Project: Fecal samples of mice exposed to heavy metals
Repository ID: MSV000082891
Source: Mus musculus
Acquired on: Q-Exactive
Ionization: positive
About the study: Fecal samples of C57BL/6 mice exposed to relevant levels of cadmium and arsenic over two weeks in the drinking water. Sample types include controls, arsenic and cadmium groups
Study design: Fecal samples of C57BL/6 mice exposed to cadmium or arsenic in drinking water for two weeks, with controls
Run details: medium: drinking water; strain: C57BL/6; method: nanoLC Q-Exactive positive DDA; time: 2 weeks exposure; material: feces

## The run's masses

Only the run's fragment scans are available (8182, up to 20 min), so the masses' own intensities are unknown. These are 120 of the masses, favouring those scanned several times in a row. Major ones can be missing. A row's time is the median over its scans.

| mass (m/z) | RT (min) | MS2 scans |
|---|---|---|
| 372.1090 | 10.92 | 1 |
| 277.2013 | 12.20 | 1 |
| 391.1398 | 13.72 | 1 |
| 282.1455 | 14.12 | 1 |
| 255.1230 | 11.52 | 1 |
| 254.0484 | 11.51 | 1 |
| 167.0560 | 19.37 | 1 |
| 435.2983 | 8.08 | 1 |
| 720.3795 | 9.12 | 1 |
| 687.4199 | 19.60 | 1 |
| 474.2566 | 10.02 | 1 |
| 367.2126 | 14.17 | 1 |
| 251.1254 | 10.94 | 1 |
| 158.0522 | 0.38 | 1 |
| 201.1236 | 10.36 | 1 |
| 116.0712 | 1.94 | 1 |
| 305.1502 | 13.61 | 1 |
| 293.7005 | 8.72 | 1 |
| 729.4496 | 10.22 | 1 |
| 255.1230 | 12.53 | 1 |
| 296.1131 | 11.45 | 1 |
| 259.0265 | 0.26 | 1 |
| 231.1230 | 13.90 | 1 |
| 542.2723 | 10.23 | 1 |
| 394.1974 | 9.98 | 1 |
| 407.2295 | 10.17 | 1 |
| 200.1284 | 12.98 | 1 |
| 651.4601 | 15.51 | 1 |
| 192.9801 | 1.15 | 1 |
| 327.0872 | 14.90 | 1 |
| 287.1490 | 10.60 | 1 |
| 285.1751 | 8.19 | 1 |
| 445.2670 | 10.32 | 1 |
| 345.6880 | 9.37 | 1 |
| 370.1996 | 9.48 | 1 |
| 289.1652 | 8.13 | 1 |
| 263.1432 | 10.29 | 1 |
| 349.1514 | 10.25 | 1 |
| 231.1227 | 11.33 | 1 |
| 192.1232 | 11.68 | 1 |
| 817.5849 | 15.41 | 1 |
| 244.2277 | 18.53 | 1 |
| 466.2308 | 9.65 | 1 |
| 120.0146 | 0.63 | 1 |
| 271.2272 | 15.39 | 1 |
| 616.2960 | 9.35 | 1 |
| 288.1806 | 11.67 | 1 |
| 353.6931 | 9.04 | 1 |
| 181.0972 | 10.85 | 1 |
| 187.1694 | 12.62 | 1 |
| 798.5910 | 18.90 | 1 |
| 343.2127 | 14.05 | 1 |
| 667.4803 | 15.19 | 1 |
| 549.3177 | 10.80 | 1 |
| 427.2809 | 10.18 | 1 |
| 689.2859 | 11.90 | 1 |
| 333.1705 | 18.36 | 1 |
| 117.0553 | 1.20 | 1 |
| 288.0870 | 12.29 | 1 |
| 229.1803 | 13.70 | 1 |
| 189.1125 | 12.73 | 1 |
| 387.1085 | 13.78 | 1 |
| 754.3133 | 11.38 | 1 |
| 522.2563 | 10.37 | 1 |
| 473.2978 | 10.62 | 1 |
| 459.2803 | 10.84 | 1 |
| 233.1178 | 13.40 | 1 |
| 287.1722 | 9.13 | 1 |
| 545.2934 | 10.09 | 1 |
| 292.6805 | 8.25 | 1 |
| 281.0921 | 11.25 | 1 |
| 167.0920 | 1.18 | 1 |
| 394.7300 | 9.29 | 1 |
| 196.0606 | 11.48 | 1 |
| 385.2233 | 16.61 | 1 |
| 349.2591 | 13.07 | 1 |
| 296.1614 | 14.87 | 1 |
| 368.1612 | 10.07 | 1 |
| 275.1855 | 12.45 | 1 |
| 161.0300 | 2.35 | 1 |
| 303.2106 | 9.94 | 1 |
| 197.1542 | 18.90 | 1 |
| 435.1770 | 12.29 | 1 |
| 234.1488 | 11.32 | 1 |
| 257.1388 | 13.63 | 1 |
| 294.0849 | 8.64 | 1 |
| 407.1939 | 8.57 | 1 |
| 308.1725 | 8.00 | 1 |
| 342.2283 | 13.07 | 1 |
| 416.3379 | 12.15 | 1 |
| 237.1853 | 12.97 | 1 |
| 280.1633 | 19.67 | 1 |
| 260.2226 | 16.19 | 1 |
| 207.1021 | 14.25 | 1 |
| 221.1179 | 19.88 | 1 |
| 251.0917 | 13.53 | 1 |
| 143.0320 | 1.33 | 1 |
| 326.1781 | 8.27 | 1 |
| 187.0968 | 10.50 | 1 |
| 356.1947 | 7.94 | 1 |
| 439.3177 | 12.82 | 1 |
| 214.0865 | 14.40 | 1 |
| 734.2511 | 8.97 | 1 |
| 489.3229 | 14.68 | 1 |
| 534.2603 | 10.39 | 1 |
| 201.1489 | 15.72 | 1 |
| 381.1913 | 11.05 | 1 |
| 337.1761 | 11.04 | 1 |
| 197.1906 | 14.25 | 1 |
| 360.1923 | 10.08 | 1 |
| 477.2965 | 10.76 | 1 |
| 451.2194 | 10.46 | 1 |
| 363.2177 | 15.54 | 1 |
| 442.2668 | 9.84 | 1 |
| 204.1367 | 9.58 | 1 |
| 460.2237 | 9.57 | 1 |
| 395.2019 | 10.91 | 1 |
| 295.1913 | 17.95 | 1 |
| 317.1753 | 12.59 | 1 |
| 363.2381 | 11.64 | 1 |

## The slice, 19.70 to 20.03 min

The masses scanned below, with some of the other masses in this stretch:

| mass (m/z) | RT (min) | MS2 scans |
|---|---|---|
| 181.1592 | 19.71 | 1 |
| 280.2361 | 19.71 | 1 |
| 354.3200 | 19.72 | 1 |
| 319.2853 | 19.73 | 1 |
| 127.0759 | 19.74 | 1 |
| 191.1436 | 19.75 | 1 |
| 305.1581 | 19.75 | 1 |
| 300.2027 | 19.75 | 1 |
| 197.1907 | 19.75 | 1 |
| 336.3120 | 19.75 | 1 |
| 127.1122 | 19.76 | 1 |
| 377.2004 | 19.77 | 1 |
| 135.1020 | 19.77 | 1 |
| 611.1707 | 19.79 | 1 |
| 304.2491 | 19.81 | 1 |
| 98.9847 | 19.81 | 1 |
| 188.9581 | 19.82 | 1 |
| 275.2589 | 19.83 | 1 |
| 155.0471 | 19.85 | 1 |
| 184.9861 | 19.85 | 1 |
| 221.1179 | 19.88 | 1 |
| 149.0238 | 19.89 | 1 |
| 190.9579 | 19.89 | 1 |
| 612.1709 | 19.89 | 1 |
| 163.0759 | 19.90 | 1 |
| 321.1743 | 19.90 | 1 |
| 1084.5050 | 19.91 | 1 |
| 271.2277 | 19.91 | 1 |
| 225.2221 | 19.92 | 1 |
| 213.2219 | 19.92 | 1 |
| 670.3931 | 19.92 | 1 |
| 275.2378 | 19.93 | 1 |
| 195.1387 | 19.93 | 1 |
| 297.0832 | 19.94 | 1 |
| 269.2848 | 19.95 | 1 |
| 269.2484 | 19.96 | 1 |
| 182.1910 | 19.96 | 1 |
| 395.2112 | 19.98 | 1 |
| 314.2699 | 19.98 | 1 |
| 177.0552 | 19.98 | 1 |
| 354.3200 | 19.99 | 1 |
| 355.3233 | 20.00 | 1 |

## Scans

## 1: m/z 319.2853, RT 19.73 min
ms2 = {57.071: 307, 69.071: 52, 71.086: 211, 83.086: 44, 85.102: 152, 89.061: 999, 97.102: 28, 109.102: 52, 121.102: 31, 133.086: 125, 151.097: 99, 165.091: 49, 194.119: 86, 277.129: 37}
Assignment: Neutral formula C18H38O4 ([M+H]+); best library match Triethylene Glycol Monododecyl Ether, SMILES C(COCCOCCO)OCCCCCCCCCCCC. Chain isomers are possible.
Peaks:
  m/z 57.071 C4H9+
  m/z 71.086 C5H11+
  m/z 85.102 C6H13+
  m/z 97.102 C7H13+
  m/z 151.097 C6H15O4+

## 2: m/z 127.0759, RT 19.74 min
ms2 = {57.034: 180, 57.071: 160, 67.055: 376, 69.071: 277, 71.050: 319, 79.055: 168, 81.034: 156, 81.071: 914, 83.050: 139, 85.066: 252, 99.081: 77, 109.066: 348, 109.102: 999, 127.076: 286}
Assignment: C7H11O2+; most likely C7H10O2 as [M+H]+. No structure assigned. (p = 0.87).
Peaks:
  m/z 57.034 C3H5O+
  m/z 57.071 C4H9+
  m/z 67.055 C5H7+
  m/z 69.071 C5H9+
  m/z 71.050 C4H7O+
  m/z 79.055 C6H7+
  m/z 81.034 C5H5O+
  m/z 81.071 C6H9+
  m/z 83.050 C5H7O+
  m/z 85.066 C5H9O+
  m/z 99.081 C6H11O+
  m/z 109.066 C7H9O+
  m/z 127.076 precursor

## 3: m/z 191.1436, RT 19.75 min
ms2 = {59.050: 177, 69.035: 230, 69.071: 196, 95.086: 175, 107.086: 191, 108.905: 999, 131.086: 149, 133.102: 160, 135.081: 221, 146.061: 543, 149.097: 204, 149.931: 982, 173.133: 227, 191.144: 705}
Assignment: C13H19O+; most likely C13H18O as [M+H]+. No structure assigned.

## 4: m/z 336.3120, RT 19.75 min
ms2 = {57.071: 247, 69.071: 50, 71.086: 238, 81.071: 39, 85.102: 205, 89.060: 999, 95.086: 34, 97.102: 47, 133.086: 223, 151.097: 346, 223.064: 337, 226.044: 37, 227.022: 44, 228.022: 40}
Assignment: Appears at about the same time as scan 1, and together they fit one molecule, C18H38O4, as [M+H]+ there and [M+NH4]+ here. Likely Triethylene Glycol Monododecyl Ether, CCCCCCCCCCCCOCCOCCOCCO or a close isomer (C18H38O4, [M+NH4]+). (p = 0.76). Likely class: Organooxygen compounds.
Peaks:
  m/z 57.071 C4H9+
  m/z 69.071 C5H9+
  m/z 71.086 C5H11+
  m/z 85.102 C6H13+
  m/z 97.102 C7H13+
  m/z 151.097 C6H15O4+

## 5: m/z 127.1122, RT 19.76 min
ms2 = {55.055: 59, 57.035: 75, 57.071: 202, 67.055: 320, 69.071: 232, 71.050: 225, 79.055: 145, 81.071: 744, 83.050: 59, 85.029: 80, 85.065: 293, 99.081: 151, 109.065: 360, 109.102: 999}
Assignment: C8H15O+; most likely C8H14O as [M+H]+. No structure assigned. (p = 0.86).
Peaks:
  m/z 55.055 C4H7+
  m/z 57.035 C3H5O+
  m/z 57.071 C4H9+
  m/z 67.055 C5H7+
  m/z 69.071 C5H9+
  m/z 71.050 C4H7O+
  m/z 79.055 C6H7+
  m/z 81.071 C6H9+
  m/z 83.050 C5H7O+
  m/z 85.065 C5H9O+
  m/z 99.081 C6H11O+
  m/z 109.102 C8H13+

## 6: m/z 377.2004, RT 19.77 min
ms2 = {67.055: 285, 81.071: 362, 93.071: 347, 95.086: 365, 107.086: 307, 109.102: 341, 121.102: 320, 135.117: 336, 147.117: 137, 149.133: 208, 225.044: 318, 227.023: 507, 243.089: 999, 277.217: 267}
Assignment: Tentative composition C18H33O6S+. A better scan would help confirm this. (p = 0.68).
Peaks:
  m/z 67.055 C5H7+
  m/z 81.071 C6H9+
  m/z 93.071 C7H9+
  m/z 95.086 C7H11+
  m/z 107.086 C8H11+
  m/z 109.102 C8H13+
  m/z 121.102 C9H13+
  m/z 135.117 C10H15+
  m/z 147.117 C11H15+
  m/z 149.133 C11H17+
  m/z 225.044 C7H13O6S+
  m/z 243.089 C11H15O6+
  m/z 277.217 C18H29O2+

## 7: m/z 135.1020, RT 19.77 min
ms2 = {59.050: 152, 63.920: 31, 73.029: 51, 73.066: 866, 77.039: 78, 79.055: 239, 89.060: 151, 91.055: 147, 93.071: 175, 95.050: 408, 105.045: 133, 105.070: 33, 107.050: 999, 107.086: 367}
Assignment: Ion formula C6H15O3+; adduct and structure open.

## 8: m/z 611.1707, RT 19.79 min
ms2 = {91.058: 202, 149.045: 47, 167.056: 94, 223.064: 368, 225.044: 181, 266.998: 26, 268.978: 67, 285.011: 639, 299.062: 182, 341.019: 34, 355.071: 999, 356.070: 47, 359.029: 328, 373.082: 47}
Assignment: Likely siloxane background ion. (p = 0.95)

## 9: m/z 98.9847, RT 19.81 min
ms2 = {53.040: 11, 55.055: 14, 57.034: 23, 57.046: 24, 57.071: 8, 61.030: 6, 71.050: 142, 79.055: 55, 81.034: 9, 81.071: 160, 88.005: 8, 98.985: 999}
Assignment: No confident match or formula.

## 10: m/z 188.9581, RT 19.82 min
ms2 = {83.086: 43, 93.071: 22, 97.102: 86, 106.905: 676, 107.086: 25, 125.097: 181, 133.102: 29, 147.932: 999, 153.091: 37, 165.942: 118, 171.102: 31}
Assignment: Likely inorganic or metal-containing ion. (p = 0.80)

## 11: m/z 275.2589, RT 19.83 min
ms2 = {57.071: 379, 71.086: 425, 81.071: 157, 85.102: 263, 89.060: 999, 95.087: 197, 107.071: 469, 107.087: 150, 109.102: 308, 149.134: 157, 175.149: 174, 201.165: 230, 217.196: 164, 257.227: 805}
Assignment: C16H35O3+; most likely C16H34O3 as [M+H]+. No structure assigned. (p = 0.73).
Possible structures for C16H34O3 [M+H]+ (probability):
  2-(2-dodecoxyethoxy)ethanol, CCCCCCCCCCCCOCCOCCO (0.36)
  not listed (0.64)
Peaks:
  m/z 57.071 C4H9+
  m/z 71.086 C5H11+
  m/z 81.071 C6H9+
  m/z 85.102 C6H13+
  m/z 95.087 C7H11+
  m/z 107.071 C4H11O3+
  m/z 107.087 C8H11+
  m/z 109.102 C8H13+
  m/z 149.134 C11H17+

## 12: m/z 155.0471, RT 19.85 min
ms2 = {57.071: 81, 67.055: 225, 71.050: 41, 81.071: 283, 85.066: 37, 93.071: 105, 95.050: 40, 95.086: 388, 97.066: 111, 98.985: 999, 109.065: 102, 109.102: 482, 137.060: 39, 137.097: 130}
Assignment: Mass differences fit C4H8 to 98.985. Small ions: 67.055 C5H7+, 57.071 C4H9+.

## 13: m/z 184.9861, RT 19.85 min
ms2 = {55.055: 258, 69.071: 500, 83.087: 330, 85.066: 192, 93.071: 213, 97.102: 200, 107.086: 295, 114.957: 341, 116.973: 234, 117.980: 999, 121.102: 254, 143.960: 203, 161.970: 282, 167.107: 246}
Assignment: No confident match or formula.

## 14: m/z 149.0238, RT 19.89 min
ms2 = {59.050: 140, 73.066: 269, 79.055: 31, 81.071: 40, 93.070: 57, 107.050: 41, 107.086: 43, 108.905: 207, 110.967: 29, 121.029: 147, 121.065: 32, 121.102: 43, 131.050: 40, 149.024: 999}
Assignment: Tentative composition C8H5O3+. The call may need more than this one scan.

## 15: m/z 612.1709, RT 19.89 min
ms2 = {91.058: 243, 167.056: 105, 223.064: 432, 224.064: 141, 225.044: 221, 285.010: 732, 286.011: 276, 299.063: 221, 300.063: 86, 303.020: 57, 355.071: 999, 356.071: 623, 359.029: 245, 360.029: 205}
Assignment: Likely siloxane background ion. (p = 0.95)

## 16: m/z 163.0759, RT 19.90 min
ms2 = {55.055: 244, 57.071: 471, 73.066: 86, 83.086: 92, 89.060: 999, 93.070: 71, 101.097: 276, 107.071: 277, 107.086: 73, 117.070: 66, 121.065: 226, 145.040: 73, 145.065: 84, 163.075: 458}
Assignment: Ion formula C10H11O2+; adduct and structure open.

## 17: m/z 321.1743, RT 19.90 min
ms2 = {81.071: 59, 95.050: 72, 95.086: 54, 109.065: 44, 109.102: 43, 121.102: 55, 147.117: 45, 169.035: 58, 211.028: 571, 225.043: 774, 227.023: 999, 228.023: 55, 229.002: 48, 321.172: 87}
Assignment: Small ions: 121.102 C9H13+, 95.086 C7H11+, 95.050 C6H7O+, 81.071 C6H9+.

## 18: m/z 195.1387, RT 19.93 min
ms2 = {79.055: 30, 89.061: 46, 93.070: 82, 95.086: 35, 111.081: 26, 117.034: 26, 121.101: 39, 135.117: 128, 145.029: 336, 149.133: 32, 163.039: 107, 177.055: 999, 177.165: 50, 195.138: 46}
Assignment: C12H19O2+; most likely C12H18O2 as [M+H]+. No structure assigned. Some main peaks are unassigned, so the spectrum may be mixed.

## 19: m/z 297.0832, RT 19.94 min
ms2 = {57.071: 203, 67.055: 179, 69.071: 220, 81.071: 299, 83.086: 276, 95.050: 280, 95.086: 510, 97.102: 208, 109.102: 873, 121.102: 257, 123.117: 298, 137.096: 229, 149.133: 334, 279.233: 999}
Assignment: Small ions: 95.086 C7H11+, 95.050 C6H7O+, 83.086 C6H11+, 81.071 C6H9+, 69.071 C5H9+, 67.055 C5H7+, 57.071 C4H9+.

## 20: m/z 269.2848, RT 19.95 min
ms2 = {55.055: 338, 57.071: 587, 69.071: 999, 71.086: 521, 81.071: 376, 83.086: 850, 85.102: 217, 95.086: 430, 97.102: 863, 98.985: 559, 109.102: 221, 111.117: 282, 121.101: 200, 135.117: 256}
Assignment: A weak lead: FOH 18:1, C18H36O, [M+H]+. (p = 0.55).
Peaks:
  m/z 55.055 C4H7+
  m/z 57.071 C4H9+
  m/z 69.071 C5H9+
  m/z 71.086 C5H11+
  m/z 81.071 C6H9+
  m/z 83.086 C6H11+
  m/z 85.102 C6H13+
  m/z 95.086 C7H11+
  m/z 97.102 C7H13+
  m/z 109.102 C8H13+
  m/z 111.117 C8H15+

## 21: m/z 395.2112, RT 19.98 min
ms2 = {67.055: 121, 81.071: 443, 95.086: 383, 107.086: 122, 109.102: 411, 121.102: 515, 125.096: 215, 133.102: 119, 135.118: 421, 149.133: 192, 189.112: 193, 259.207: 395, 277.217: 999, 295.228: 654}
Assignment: Tentative composition C18H35O7S+. This ion alone may not settle the call. (p = 0.60).
Peaks:
  m/z 67.055 C5H7+
  m/z 81.071 C6H9+
  m/z 95.086 C7H11+
  m/z 107.086 C8H11+
  m/z 109.102 C8H13+
  m/z 121.102 C9H13+
  m/z 125.096 C8H13O+
  m/z 133.102 C10H13+
  m/z 135.118 C10H15+
  m/z 149.133 C11H17+
  m/z 295.228 C18H31O3+

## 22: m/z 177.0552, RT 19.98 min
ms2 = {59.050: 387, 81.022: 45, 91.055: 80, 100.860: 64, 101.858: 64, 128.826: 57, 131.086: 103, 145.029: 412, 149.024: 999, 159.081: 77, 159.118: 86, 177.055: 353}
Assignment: C10H9O3+; most likely C10H8O3 as [M+H]+. No structure assigned. (p = 0.78).
Possible structures for C10H10O4 [M+H-H2O]+ (probability):
  Monoethyl phthalate, CCOC(=O)c1ccccc1C(=O)O (0.16)
  not listed (0.84)
Peaks:
  m/z 91.055 C7H7+
  m/z 145.029 C9H5O2+
  m/z 149.024 C8H5O3+
  m/z 177.055 precursor

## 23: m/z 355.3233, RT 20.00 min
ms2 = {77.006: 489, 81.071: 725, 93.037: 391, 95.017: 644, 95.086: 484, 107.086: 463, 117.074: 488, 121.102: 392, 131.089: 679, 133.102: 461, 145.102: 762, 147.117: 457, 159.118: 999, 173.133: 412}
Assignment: Small ions: 147.117 C11H15+, 145.102 C11H13+, 133.102 C10H13+, 121.102 C9H13+, 107.086 C8H11+, 95.086 C7H11+, 81.071 C6H9+.

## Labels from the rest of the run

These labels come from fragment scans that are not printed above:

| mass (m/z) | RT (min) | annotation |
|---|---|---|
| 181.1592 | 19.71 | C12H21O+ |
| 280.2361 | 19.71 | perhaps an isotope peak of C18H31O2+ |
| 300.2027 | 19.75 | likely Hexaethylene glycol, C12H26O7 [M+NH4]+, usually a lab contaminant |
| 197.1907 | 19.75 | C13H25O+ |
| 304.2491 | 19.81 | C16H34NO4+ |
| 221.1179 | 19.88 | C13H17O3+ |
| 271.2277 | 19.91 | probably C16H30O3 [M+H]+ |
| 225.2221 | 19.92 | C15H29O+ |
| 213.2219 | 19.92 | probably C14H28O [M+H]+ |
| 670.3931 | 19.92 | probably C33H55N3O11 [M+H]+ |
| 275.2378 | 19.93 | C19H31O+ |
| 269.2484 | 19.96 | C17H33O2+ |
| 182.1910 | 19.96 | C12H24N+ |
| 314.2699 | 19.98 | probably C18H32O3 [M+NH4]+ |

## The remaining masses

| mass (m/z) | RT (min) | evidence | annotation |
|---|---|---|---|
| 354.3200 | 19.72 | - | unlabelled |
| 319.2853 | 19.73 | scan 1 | putatively Triethylene Glycol Monododecyl Ether or an isomer, C18H38O4 [M+H]+, usually a lab contaminant |
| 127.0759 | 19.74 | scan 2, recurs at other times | probably C7H10O2 [M+H]+ (perhaps background, or a peak's tail) |
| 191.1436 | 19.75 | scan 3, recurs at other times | probably C13H18O [M+H]+ (perhaps background, or a peak's tail) |
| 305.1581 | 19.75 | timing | probably [M+Na]+ of the molecule that gives 300.2027 (likely Hexaethylene glycol), usually a lab contaminant |
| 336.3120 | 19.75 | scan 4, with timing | probably [M+NH4]+ of the molecule that gives 319.2853 (putatively Triethylene Glycol Monododecyl Ether or an isomer), usually a lab contaminant |
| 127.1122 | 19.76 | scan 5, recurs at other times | probably C8H14O [M+H]+ (perhaps background, or a peak's tail) |
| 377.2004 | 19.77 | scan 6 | tentatively C18H33O6S+ |
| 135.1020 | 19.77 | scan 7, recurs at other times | probably C6H15O3+ (perhaps background, or a peak's tail) |
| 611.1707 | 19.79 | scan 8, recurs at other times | probably a siloxane background ion (perhaps background, or a peak's tail) |
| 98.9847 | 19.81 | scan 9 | unlabelled |
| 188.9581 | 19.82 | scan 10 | probably an inorganic or metal-containing ion |
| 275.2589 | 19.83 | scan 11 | probably C16H34O3 [M+H]+ |
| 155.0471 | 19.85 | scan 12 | unlabelled |
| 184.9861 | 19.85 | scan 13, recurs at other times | unlabelled (perhaps background, or a peak's tail) |
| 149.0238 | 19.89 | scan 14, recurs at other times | tentatively C8H5O3+ (perhaps background, or a peak's tail) |
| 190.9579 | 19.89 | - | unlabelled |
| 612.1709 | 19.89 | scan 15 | probably a siloxane background ion |
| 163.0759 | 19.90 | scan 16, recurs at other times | probably C10H11O2+ (perhaps background, or a peak's tail) |
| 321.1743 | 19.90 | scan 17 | unlabelled |
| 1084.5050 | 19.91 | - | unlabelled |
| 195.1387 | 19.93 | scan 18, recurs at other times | probably C12H18O2 [M+H]+ (the spectrum may be mixed) (perhaps background, or a peak's tail) |
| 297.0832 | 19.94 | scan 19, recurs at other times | unlabelled (perhaps background, or a peak's tail) |
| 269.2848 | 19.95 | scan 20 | tentatively FOH 18:1, C18H36O [M+H]+ |
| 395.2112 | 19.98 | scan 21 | tentatively C18H35O7S+ |
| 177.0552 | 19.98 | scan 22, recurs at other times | probably C10H8O3 [M+H]+ (perhaps background, or a peak's tail) |
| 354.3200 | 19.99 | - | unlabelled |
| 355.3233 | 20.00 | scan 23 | unlabelled |

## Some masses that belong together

- At 19.73 min, 2 masses probably come from one molecule, putatively Triethylene Glycol Monododecyl Ether or an isomer (C18H38O4), usually a lab contaminant: 319.2853 [M+H]+ and 336.3120 [M+NH4]+.
- At 19.75 min, 2 masses probably come from one molecule, likely Hexaethylene glycol (C12H26O7), usually a lab contaminant: 300.2027 [M+NH4]+ and 305.1581 [M+Na]+.